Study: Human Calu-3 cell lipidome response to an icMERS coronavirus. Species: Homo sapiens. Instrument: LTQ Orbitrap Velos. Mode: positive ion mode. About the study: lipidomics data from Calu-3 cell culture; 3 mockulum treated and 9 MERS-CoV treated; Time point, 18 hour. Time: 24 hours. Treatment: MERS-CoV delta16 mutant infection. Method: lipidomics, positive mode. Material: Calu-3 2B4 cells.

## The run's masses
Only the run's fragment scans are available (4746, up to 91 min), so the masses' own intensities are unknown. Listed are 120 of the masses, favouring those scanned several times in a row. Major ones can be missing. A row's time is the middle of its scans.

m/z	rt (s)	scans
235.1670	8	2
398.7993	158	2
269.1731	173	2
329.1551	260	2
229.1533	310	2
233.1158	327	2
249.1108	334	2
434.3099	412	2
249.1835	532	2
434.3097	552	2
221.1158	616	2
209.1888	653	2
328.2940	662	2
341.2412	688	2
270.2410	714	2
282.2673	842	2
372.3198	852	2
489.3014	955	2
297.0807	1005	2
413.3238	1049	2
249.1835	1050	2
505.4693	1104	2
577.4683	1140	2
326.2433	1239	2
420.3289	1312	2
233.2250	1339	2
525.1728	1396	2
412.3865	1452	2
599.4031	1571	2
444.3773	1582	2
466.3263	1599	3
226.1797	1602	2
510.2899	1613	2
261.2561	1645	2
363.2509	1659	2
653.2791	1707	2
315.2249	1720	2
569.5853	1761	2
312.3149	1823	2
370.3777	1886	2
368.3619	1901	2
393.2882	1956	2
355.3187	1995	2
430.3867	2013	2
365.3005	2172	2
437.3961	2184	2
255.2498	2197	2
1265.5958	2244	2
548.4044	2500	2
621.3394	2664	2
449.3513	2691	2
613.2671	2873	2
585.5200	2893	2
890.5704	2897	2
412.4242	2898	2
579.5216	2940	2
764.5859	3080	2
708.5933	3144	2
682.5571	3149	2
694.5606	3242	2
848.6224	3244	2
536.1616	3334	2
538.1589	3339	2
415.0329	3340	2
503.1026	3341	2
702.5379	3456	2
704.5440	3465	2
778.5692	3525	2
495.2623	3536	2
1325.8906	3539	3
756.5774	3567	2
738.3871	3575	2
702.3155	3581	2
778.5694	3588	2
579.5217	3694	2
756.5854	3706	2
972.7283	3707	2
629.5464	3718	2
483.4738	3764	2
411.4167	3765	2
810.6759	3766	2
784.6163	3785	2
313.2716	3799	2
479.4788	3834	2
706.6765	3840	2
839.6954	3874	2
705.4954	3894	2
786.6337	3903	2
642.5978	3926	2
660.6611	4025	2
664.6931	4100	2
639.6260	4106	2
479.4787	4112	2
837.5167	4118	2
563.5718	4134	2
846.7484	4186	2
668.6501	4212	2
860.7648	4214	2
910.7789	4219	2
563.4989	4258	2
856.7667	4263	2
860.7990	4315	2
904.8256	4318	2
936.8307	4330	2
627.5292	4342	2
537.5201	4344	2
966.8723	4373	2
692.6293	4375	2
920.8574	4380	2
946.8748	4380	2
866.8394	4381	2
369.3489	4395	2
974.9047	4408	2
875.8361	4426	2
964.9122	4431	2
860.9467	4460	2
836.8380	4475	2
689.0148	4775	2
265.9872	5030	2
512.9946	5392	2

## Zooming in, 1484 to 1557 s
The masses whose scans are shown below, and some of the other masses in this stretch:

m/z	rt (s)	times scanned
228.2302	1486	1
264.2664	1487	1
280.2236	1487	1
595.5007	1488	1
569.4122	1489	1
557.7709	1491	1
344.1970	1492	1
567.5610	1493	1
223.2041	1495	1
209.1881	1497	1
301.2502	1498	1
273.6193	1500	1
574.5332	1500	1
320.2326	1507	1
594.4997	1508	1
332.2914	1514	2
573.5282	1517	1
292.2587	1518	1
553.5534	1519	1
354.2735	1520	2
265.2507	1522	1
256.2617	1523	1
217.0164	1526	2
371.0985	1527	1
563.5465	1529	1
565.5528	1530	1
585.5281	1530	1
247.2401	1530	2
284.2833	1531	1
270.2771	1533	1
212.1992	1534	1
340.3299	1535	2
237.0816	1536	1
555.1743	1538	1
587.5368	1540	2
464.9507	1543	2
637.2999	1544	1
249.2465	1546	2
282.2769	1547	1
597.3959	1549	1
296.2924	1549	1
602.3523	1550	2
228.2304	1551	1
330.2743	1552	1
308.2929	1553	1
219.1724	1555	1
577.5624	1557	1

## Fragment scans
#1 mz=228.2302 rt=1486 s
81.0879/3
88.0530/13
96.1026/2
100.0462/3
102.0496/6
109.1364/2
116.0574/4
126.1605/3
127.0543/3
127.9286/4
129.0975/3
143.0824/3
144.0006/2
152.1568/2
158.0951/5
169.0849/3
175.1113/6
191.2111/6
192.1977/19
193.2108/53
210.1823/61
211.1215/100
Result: Ion formula probably C14H30NO+. This scan alone may not settle the call. Some main peaks are unassigned, so the spectrum may be mixed.

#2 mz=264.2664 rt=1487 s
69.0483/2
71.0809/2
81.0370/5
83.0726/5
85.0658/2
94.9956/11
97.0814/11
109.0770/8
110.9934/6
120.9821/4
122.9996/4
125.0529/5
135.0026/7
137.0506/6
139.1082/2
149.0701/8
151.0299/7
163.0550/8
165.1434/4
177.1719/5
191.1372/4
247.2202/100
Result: Ion formula probably C18H34N+. This scan alone may not settle the call. Some main peaks are unassigned, so the spectrum may be mixed.

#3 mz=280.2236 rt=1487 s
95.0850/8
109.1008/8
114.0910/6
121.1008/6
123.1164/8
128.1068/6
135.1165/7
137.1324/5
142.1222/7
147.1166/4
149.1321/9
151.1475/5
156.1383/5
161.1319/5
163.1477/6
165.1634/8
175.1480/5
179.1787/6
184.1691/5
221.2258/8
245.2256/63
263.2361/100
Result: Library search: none. No formula scored well. Low-mass fragments fit 142.1222 C8H16NO+, 128.1068 C7H14NO+, 114.0910 C6H12NO+.

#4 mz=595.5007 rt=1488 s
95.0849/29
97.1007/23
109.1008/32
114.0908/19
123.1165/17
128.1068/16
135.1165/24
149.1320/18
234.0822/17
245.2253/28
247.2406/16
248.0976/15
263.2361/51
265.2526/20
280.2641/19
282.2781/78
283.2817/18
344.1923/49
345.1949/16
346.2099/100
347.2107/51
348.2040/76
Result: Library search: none. No formula scored well. Low-mass fragments fit 149.1320 C11H17+, 135.1165 C10H15+, 128.1068 C7H14NO+, 123.1165 C9H15+, 114.0908 C6H12NO+, 109.1008 C8H13+, 97.1007 C7H13+, 95.0849 C7H11+.

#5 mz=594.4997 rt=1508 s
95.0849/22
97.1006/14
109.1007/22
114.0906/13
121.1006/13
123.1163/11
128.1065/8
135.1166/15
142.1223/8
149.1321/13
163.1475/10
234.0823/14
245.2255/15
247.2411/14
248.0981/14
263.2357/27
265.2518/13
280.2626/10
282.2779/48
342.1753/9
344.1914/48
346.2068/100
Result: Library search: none. No formula scored well. Low-mass fragments fit 163.1475 C12H19+, 149.1321 C11H17+, 142.1223 C8H16NO+, 135.1166 C10H15+, 128.1065 C7H14NO+, 123.1163 C9H15+, 121.1006 C9H13+, 109.1007 C8H13+, 97.1006 C7H13+, 95.0849 C7H11+.

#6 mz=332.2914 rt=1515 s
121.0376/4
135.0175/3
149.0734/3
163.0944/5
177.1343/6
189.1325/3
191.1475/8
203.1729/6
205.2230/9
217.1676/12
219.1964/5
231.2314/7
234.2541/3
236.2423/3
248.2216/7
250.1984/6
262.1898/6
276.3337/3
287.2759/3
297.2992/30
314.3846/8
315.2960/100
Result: Ion formula probably C22H38NO+. This scan alone may not settle the call. Some main peaks are unassigned, so the spectrum may be mixed.

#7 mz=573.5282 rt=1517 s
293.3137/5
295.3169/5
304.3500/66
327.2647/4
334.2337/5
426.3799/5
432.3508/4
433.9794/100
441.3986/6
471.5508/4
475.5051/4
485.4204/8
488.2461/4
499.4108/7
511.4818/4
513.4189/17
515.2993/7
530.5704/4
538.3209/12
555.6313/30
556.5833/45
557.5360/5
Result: Ion formula probably C35H70N2NaO2+. This ion alone may not settle the call. Some main peaks are unassigned, so the spectrum may be mixed.

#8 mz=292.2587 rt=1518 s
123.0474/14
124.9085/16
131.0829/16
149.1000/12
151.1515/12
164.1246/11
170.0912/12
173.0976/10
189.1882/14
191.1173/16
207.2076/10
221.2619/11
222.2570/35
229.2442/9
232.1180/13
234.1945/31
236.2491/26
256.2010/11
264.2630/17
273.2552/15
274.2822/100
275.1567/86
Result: Ion formula probably C17H35NNaO+. This ion alone may not settle the call. Some main peaks are unassigned, so the spectrum may be mixed.

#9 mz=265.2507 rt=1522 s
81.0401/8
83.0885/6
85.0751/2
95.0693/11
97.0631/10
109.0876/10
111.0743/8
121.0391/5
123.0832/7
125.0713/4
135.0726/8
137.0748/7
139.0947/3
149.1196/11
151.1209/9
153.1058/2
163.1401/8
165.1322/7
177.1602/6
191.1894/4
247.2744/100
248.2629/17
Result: Ion formula probably C18H33O+. This scan alone may not settle the call. Some main peaks are unassigned, so the spectrum may be mixed.

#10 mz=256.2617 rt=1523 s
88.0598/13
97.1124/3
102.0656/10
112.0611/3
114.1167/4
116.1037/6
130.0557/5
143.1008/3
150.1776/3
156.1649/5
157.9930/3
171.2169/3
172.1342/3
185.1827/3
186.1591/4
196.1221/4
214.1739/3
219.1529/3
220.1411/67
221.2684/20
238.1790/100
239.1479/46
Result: Ion formula probably C16H34NO+. Some main peaks are unassigned, so the spectrum may be mixed.

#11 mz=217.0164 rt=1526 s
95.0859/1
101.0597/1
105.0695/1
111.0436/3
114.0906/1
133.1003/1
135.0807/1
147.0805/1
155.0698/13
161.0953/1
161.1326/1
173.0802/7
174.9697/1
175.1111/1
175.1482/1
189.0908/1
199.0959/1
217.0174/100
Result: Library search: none. No formula scored well. Low-mass fragments fit 111.0436 C6H7O2+.

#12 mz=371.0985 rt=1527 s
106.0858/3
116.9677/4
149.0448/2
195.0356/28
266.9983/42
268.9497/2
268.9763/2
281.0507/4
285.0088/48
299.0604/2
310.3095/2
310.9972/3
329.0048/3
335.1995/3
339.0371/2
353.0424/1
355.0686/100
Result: Likely siloxane background ion.

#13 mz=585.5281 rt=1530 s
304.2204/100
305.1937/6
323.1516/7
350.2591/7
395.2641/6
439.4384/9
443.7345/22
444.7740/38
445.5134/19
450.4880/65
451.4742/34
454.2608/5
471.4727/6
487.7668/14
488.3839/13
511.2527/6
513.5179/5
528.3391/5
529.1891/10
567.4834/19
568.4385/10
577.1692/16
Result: The ion is C36H70N2NaO2+. This ion alone may not settle the call.

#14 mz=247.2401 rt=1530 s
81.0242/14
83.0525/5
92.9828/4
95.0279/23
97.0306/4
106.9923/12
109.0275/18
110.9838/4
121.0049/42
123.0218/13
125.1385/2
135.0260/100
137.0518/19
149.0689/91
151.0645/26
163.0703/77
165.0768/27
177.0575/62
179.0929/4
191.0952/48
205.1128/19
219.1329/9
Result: The ion is C18H31+. This scan alone may not settle the call. Some main peaks are unassigned, so the spectrum may be mixed.

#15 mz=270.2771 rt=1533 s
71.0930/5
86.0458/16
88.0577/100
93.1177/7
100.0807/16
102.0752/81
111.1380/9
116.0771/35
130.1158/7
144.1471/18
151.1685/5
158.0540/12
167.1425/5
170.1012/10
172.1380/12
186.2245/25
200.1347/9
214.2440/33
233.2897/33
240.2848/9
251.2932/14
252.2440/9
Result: Ion formula probably C17H36NO+. This scan alone may not settle the call.

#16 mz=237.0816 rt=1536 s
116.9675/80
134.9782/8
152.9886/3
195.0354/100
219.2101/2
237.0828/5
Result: Likely inorganic or metal-containing ion.

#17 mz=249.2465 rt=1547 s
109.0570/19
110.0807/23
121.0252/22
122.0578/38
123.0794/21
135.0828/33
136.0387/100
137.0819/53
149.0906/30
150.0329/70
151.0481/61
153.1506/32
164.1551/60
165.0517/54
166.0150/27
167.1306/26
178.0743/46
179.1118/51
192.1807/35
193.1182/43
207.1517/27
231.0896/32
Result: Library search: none. No formula scored well.

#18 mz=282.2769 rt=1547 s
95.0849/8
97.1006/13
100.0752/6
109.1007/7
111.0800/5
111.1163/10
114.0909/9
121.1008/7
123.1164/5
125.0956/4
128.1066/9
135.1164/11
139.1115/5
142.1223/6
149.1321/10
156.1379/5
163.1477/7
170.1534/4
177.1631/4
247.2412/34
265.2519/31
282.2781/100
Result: A weak lead: FA 18:1 amide, C18H35NO, [M+H]+.
Peak assignments:
  95.0849 = C7H11+
  97.1006 = C7H13+
  100.0752 = C5H10NO+
  109.1007 = C8H13+
  111.0800 = C7H11O+
  111.1163 = C8H15+
  114.0909 = C6H12NO+
  121.1008 = C9H13+
  123.1164 = C9H15+
  125.0956 = C8H13O+
  128.1066 = C7H14NO+
  135.1164 = C10H15+
  139.1115 = C9H15O+
  142.1223 = C8H16NO+
  149.1321 = C11H17+
  156.1379 = C9H18NO+
  170.1534 = C10H20NO+
  247.2412 = C18H31+ loss of H2O + NH3
  265.2519 = C18H33O+ loss of NH3
  282.2781 = C18H36NO+ (precursor)

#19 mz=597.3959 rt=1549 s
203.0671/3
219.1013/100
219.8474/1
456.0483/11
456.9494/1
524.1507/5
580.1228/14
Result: Likely Cn1c(=O)n(Cc2cc(C(C)(C)C)c(O)c(C(C)(C)C)c2)c(=O)n(Cc2cc(C(C)(C)C)c(O)c(C(C)(C)C)c2)c1=O (C34H49N3O5, [M+NH4]+). Likely class: Benzene and substituted derivatives. This ion alone may not settle the call.
Peak assignments:
  219.1013 = C13H15O3+

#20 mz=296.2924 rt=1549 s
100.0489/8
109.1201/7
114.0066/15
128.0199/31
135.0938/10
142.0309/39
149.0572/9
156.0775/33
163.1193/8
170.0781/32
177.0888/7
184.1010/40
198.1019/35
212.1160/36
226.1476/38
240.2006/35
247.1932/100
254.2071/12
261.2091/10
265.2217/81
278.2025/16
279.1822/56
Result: Ion formula probably C19H38NO+. This scan alone may not settle the call. Some main peaks are unassigned, so the spectrum may be mixed.

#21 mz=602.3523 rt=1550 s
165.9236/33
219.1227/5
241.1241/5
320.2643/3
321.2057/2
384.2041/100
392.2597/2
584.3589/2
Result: Elutes with scan 19, and together they fit one molecule, C34H49N3O5, as [M+NH4]+ there and [M+Na]+ here. Likely Cn1c(=O)n(Cc2cc(C(C)(C)C)c(O)c(C(C)(C)C)c2)c(=O)n(Cc2cc(C(C)(C)C)c(O)c(C(C)(C)C)c2)c1=O (C34H49N3O5, [M+Na]+). Likely class: Benzene and substituted derivatives. This scan alone may not settle the call.
Possible structures for C34H49N3O5 [M+Na]+ (probability):
  Cn1c(=O)n(Cc2cc(C(C)(C)C)c(O)c(C(C)(C)C)c2)c(=O)n(Cc2cc(C(C)(C)C)c(O)c(C(C)(C)C)c2)c1=O (73%)
  something else (27%)
Peak assignments:
  219.1227 = C10H19O5+
  384.2041 = C23H27N3NaO+

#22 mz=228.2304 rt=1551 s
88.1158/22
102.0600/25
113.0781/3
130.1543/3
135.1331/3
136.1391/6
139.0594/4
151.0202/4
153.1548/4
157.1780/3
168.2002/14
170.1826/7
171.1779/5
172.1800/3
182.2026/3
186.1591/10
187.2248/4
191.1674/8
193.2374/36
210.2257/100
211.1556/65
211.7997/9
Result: Ion formula probably C14H30NO+. This scan alone may not settle the call. Some main peaks are unassigned, so the spectrum may be mixed.

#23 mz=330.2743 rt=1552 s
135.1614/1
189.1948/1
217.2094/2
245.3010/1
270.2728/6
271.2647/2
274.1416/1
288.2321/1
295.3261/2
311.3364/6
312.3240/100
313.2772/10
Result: The ion is C20H37NNaO+. This ion alone may not settle the call.

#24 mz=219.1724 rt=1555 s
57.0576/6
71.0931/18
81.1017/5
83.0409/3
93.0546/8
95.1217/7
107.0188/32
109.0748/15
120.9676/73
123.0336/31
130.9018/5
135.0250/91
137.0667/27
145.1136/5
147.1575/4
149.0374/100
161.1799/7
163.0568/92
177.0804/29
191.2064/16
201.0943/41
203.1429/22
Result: Ion formula probably C15H23O+. This scan alone may not settle the call. Some main peaks are unassigned, so the spectrum may be mixed.

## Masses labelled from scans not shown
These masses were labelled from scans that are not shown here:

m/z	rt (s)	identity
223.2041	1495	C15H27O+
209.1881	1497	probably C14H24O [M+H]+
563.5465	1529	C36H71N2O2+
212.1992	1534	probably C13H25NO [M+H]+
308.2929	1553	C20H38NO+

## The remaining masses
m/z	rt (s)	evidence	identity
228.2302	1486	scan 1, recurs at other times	tentatively C14H30NO+ (the spectrum may be mixed) (perhaps background, or a peak's tail)
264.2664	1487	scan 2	tentatively C18H34N+ (the spectrum may be mixed)
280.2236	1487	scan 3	unknown
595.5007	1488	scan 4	unknown
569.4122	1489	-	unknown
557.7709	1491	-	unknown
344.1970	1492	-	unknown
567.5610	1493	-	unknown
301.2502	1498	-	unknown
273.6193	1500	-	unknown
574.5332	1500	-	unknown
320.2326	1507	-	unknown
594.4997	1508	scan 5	unknown
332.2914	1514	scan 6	tentatively C22H38NO+ (the spectrum may be mixed)
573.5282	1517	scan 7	tentatively C35H70N2NaO2+ (the spectrum may be mixed)
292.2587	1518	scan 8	tentatively C17H35NNaO+ (the spectrum may be mixed)
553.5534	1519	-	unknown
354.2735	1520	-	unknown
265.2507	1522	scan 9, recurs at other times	tentatively C18H33O+ (the spectrum may be mixed) (perhaps background, or a peak's tail)
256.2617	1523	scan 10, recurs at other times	tentatively C16H34NO+ (the spectrum may be mixed) (perhaps background, or a peak's tail)
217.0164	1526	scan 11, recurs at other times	unknown (perhaps background, or a peak's tail)
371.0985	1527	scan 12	probably a siloxane background ion
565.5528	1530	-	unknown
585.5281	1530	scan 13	probably C36H70N2NaO2+
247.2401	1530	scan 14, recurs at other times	probably C18H31+ (the spectrum may be mixed) (perhaps background, or a peak's tail)
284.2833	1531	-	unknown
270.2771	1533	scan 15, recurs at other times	tentatively C17H36NO+ (perhaps background, or a peak's tail)
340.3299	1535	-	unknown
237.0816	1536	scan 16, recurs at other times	probably an inorganic or metal-containing ion (perhaps background, or a peak's tail)
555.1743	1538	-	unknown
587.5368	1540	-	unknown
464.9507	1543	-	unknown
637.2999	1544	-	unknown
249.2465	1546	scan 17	unknown
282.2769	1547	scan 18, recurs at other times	tentatively FA 18:1 amide, C18H35NO [M+H]+, usually a lab contaminant (perhaps background, or a peak's tail)
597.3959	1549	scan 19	likely Cn1c(=O)n(Cc2cc(C(C)(C)C)c(O)c(C(C)(C)C)c2)c(=O)n(Cc2cc(C(C)(C)C)c(O)c(C(C)(C)C)c2)c1=O, C34H49N3O5 [M+NH4]+, usually a lab contaminant
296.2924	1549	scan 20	tentatively C19H38NO+ (the spectrum may be mixed)
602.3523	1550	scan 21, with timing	probably [M+Na]+ of the molecule that gives 597.3959 (C34H49N3O5), usually a lab contaminant
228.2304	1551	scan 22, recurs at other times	tentatively C14H30NO+ (the spectrum may be mixed) (perhaps background, or a peak's tail)
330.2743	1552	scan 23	probably C20H37NNaO+
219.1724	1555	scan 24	tentatively C15H23O+ (the spectrum may be mixed)
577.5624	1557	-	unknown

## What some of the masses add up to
- At 1549 s, 2 masses probably come from one molecule, likely Cn1c(=O)n(Cc2cc(C(C)(C)C)c(O)c(C(C)(C)C)c2)c(=O)n(Cc2cc(C(C)(C)C)c(O)c(C(C)(C)C)c2)c1=O (C34H49N3O5), usually a lab contaminant: 597.3959 [M+NH4]+ and 602.3523 [M+Na]+.